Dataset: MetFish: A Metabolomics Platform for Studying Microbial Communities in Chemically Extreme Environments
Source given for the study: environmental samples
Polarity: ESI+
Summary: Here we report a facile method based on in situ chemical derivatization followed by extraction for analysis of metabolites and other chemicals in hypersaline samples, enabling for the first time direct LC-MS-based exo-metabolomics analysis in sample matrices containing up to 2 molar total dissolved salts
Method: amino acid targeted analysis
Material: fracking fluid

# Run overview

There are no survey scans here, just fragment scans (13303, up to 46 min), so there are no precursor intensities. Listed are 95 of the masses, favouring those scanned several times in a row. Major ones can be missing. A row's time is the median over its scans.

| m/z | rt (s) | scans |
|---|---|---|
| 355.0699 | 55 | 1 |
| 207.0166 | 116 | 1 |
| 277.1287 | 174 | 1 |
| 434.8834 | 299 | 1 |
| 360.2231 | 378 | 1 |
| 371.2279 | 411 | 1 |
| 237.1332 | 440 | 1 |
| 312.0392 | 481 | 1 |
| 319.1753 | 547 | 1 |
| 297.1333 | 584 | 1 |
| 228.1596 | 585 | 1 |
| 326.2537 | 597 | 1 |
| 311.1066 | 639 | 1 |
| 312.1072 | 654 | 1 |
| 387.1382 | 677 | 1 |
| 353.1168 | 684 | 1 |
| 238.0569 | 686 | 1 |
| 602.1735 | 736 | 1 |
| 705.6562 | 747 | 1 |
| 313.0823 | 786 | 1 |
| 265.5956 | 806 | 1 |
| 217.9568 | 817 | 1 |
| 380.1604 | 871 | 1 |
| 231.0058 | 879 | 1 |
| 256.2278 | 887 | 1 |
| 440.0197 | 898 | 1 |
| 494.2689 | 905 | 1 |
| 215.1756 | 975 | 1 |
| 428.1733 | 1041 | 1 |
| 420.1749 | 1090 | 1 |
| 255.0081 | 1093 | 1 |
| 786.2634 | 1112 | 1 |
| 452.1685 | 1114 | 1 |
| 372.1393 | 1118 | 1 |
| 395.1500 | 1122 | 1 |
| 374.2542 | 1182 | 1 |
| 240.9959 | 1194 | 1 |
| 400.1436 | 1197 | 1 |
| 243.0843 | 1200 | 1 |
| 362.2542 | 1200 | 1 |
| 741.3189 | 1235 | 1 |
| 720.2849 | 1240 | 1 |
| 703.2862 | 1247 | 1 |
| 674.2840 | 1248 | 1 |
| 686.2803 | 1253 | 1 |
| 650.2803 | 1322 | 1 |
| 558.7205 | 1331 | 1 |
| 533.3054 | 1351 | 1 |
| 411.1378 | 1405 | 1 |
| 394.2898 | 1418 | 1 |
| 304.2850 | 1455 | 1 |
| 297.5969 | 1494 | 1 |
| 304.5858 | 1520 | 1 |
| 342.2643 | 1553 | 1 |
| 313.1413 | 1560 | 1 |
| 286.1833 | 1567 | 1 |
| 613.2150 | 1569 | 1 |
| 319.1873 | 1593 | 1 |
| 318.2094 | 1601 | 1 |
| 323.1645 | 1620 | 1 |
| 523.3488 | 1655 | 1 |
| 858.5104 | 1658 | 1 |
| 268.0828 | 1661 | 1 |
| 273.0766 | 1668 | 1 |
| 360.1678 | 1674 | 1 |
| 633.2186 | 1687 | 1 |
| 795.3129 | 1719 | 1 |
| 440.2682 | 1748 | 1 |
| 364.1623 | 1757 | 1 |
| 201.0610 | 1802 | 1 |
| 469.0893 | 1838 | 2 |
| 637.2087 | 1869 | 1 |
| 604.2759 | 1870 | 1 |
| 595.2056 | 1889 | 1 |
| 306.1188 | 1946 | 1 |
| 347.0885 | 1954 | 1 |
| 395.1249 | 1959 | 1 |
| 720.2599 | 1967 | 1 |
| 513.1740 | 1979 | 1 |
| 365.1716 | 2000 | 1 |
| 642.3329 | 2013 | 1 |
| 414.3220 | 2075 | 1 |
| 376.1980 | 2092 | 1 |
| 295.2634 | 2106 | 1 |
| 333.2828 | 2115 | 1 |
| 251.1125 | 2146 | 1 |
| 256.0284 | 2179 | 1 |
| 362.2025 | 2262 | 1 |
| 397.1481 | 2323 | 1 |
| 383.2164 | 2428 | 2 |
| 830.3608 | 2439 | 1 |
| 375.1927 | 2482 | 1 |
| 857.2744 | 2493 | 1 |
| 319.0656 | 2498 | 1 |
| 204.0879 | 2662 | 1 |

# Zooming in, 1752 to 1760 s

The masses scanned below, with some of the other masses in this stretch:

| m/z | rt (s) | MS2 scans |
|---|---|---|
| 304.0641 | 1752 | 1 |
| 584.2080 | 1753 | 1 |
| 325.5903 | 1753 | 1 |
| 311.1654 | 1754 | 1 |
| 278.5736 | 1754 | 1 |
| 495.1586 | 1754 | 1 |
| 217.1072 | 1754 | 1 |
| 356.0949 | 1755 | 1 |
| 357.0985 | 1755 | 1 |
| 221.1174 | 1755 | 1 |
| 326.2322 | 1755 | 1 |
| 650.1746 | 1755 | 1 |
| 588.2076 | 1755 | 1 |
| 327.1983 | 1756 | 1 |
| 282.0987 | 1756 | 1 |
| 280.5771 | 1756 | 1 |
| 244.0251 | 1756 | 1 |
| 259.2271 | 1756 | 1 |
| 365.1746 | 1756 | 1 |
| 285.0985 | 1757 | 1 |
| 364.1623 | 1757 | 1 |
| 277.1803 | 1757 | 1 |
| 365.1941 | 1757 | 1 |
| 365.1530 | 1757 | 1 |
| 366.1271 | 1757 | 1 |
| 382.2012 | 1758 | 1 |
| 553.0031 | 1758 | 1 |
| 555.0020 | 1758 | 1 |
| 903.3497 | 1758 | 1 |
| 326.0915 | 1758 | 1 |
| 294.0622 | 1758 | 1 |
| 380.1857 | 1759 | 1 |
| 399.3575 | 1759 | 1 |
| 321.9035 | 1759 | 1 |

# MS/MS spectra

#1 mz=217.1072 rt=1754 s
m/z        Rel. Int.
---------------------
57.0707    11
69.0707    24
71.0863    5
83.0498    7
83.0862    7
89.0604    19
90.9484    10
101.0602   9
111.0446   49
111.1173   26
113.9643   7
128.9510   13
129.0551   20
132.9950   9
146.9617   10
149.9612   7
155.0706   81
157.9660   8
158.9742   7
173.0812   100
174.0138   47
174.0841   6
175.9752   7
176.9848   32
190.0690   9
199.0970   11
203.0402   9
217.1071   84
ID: Losses from the precursor: H2O to 199.0970. Ion formula probably C10H17O5+. Confidence 0.81.
Possible structures (probability):
  Lactone G (AA-DEG), O=C1CCCCC(=O)OCCOCCO1 as [M+H]+ 0.13
  bis(2-hydroxyethyl) hexanedioate, O=C(CCCCC(=O)OCCO)OCCO as [M+H-H2O]+ 0.03
  something else 0.84

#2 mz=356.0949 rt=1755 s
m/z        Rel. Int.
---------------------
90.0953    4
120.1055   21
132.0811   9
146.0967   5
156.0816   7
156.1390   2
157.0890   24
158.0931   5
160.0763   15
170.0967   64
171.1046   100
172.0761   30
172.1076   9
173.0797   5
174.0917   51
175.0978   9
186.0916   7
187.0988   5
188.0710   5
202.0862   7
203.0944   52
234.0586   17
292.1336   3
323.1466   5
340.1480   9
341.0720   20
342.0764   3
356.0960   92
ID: Ion formula probably C19H18NO4S+. Confidence 0.64.
Possible structures for C19H17NO4S [M+H]+ (probability):
  (4-formylphenyl) 5-(dimethylamino)naphthalene-1-sulfonate, CN(C)c1cccc2c(S(=O)(=O)Oc3ccc(C=O)cc3)cccc12 0.23
  (3-formylphenyl) 5-(dimethylamino)naphthalene-1-sulfonate, CN(C)c1cccc2c(S(=O)(=O)Oc3cccc(C=O)c3)cccc12 0.15
  CN(C)c1cccc2c(S(=O)(=O)Oc3ccccc3C=O)cccc12 (in silico) 0.05
  something else 0.57

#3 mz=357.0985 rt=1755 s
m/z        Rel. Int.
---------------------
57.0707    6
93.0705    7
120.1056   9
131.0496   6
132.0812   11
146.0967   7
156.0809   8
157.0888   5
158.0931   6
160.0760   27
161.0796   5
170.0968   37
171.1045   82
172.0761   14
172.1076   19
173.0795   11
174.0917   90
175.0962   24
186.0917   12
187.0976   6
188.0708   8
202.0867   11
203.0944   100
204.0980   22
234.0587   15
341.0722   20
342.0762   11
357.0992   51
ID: Fragments with one fitting formula: 158.0931 C6H12N3O2+, 146.0967 C10H12N+, 132.0812 C9H10N+, 93.0705 C7H9+, 57.0707 C4H9+. Formula candidates: C20H13N4O3+, score 0.13.

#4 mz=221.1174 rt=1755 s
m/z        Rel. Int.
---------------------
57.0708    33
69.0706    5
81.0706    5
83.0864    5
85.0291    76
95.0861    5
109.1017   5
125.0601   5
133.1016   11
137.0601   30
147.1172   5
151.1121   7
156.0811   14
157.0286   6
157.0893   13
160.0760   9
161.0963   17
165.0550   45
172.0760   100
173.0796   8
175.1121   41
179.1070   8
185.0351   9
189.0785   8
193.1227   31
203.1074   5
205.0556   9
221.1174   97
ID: Losses from the precursor: CO to 193.1227, CH2O2 to 175.1121, C4H8 to 165.0550, C2H4O2 to 161.0963. Ion formula probably C13H17O3+. Confidence 0.64.

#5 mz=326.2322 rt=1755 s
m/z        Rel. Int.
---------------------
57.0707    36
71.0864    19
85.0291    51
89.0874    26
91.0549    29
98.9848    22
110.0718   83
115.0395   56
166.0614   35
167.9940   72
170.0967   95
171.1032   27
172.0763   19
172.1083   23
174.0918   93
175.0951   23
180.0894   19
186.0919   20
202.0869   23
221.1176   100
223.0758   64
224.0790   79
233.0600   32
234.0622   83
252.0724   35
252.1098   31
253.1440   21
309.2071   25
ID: Losses from the precursor: NH3 to 309.2071. Ion formula probably C18H32NO4+. This spectrum alone may not be enough to confirm it.

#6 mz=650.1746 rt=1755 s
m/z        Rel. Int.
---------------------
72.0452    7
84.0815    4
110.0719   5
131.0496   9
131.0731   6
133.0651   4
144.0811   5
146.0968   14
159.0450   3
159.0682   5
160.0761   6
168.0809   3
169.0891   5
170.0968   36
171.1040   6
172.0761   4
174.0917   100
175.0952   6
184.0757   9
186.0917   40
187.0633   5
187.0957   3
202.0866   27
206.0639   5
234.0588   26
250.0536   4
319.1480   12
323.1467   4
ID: Fragments with one fitting formula: 146.0968 C10H12N+, 72.0452 C3H6NO+.

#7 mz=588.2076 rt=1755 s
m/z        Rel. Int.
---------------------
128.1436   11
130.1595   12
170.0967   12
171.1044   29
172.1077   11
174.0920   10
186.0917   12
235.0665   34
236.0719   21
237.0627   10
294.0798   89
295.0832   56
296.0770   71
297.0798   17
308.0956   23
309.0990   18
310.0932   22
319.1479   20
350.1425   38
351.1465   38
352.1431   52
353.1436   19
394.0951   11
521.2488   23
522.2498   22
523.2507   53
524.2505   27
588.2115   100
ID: Fragments with one fitting formula: 130.1595 C8H20N+, 128.1436 C8H18N+.

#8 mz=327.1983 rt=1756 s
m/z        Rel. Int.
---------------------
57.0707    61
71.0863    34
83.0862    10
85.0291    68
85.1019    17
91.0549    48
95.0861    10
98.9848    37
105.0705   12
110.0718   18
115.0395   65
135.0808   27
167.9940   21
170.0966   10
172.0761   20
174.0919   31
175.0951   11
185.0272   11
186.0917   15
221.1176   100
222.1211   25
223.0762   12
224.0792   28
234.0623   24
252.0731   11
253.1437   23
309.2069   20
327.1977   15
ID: Fragments with one fitting formula: 115.0395 C5H7O3+, 91.0549 C7H7+, 85.0291 C4H5O2+, 71.0863 C5H11+, 57.0707 C4H9+. Possible markers: 91.0549 (benzyl or tropylium). Formula candidates: C18H31O3S+, score 0.08.

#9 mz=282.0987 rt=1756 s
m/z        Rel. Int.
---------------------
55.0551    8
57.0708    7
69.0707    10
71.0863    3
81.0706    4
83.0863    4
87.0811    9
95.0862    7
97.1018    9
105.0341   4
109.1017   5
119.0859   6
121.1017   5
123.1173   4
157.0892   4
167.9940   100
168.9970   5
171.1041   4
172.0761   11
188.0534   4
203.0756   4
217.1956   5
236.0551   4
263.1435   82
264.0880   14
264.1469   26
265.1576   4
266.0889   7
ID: Losses from the precursor: H2O to 264.0880. Ion formula probably C14H20NOS2+. Confidence 0.57.
Possible structures for C14H19NOS2 [M+H]+ (probability):
  CCCCCC(O)CSc1nc2ccccc2s1 (in silico) 0.10
  OCCCCCCCSc1nc2ccccc2s1 (in silico) 0.04
  something else 0.86

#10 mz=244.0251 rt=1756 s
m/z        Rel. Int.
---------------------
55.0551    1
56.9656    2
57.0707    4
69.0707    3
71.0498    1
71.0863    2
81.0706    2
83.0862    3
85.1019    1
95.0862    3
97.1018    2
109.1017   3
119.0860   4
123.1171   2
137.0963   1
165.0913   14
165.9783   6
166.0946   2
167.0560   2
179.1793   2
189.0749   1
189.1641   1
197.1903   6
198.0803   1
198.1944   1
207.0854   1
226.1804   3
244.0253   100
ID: Losses from the precursor: C6H6 to 165.9783.

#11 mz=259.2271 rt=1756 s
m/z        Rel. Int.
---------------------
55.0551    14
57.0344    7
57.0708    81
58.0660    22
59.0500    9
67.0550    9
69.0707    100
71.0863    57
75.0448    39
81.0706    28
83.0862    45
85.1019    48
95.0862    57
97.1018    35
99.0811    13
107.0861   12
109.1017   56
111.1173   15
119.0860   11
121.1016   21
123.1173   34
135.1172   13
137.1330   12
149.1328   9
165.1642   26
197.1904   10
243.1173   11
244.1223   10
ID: Likely formula C15H30O3 ([M+H]+, ion C15H31O3+). Confidence 0.94. Likely class: Fatty Acyls.

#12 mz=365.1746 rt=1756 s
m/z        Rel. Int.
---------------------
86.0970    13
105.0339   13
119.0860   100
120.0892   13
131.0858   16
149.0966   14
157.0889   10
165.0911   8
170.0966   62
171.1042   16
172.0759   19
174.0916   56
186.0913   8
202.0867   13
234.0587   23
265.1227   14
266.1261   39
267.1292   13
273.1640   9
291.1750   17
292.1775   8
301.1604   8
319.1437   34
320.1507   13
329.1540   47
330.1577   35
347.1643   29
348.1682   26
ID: Losses from the precursor: H2O to 347.1643, 2 H2O to 329.1540, C2H2O3 to 291.1750. Fragments with one fitting formula: 149.0966 C10H13O+, 131.0858 C10H11+, 119.0860 C9H11+, 86.0970 C5H12N+. Formula candidates: C15H29N2O6S+, score 0.48.

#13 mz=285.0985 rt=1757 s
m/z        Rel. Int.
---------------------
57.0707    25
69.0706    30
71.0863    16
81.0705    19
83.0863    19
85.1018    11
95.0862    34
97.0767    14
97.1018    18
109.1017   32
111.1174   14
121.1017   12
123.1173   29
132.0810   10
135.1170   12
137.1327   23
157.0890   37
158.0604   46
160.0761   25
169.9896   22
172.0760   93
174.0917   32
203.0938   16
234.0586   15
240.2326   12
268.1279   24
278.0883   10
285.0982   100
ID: Ion formula probably C14H13N4O3+.

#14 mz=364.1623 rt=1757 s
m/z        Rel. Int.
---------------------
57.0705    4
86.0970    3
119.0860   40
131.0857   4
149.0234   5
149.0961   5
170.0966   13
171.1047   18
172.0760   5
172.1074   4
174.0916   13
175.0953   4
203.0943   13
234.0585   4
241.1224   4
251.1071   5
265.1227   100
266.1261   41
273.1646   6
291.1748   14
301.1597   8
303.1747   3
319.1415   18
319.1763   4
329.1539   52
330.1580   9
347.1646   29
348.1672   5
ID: Losses from the precursor: CH3NO to 319.1415. Fragments with one fitting formula: 119.0860 C9H11+.

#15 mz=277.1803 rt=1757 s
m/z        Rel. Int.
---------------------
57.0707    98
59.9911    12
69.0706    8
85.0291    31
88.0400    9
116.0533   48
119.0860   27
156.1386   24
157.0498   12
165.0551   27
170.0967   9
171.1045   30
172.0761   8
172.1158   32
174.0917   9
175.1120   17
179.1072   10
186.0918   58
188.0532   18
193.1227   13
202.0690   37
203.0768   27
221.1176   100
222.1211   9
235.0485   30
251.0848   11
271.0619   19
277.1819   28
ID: Losses from the precursor: C4H8 to 221.1176. Composition C17H25O3+; not identified further. Some main peaks are unassigned, so the spectrum may be mixed.

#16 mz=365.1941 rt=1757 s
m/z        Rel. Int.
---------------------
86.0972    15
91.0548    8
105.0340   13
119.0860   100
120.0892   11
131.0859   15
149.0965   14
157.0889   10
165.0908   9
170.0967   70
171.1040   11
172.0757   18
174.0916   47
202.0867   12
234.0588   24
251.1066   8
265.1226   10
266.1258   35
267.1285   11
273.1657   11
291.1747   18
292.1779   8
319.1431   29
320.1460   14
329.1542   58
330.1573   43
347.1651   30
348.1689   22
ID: Losses from the precursor: NH3 to 348.1689, H2O + NH3 to 330.1573. Fragments with one fitting formula: 131.0859 C10H11+, 119.0860 C9H11+, 91.0548 C7H7+, 86.0972 C5H12N+.

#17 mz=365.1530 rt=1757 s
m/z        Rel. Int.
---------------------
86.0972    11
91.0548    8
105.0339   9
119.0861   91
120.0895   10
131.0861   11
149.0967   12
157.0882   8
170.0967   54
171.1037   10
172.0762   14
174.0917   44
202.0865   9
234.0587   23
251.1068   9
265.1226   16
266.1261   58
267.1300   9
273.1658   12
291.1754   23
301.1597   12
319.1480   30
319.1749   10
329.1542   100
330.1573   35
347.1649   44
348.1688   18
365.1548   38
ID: Losses from the precursor: CH2O2 to 319.1480. Likely formula C18H24N2O4S ([M+H]+, ion C18H25N2O4S+). Confidence 0.74.
Possible structures for C18H24N2O4S [M+H]+ (probability):
  CC(C)CC(NS(=O)(=O)c1cccc2c(N(C)C)cccc12)C(=O)O 0.38
  CCC(C)C(NS(=O)(=O)c1cccc2c(N(C)C)cccc12)C(=O)O 0.14
  CCCCC(NS(=O)(=O)c1cccc2c(N(C)C)cccc12)C(=O)O 0.10
  something else 0.38

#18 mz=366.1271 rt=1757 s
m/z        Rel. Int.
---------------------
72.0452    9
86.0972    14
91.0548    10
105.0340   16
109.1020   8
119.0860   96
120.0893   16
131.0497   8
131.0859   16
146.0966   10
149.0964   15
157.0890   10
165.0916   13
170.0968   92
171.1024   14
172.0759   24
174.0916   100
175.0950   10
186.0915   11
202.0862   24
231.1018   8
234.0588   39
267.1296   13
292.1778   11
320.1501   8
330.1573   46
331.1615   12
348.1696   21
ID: Fragments with one fitting formula: 146.0966 C10H12N+, 131.0859 C10H11+, 119.0860 C9H11+, 91.0548 C7H7+, 86.0972 C5H12N+.

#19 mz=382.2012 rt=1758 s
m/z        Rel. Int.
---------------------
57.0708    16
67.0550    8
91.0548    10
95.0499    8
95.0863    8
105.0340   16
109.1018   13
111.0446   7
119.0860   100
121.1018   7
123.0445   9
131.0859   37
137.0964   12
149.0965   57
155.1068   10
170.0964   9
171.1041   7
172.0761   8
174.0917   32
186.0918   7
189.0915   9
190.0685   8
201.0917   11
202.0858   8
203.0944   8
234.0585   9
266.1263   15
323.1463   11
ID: Fragments with one fitting formula: 131.0859 C10H11+, 119.0860 C9H11+, 109.1018 C8H13+, 91.0548 C7H7+, 57.0708 C4H9+. Formula candidates: C23H28NO4+, score 0.59.

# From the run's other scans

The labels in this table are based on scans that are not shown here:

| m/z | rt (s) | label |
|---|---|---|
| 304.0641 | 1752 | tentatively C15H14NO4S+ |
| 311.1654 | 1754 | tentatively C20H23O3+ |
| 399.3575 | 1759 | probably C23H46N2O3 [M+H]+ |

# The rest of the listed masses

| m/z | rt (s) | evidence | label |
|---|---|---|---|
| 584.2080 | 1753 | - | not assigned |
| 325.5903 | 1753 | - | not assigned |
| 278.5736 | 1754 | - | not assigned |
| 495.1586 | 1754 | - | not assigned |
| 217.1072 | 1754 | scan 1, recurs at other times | tentatively C10H17O5+ (perhaps background, or a peak's tail) |
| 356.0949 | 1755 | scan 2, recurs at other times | tentatively C19H18NO4S+ (perhaps background, or a peak's tail) |
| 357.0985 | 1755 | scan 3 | not assigned |
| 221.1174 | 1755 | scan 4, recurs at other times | tentatively C13H17O3+ (perhaps background, or a peak's tail) |
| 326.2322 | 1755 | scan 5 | tentatively C18H32NO4+ |
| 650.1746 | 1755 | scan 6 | not assigned |
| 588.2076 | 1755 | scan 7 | not assigned |
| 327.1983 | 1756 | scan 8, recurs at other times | not assigned (perhaps background, or a peak's tail) |
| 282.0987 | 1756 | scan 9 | tentatively C14H20NOS2+ |
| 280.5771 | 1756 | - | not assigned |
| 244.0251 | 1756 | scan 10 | not assigned |
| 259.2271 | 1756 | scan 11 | probably C15H30O3 [M+H]+ |
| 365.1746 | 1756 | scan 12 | not assigned |
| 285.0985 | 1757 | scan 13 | tentatively C14H13N4O3+ |
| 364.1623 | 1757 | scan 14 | not assigned |
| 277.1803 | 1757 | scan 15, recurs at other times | probably C17H25O3+ (the spectrum may be mixed) (perhaps background, or a peak's tail) |
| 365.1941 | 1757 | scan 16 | not assigned |
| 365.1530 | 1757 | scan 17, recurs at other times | probably C18H24N2O4S [M+H]+ (perhaps background, or a peak's tail) |
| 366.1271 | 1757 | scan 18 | not assigned |
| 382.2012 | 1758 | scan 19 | not assigned |
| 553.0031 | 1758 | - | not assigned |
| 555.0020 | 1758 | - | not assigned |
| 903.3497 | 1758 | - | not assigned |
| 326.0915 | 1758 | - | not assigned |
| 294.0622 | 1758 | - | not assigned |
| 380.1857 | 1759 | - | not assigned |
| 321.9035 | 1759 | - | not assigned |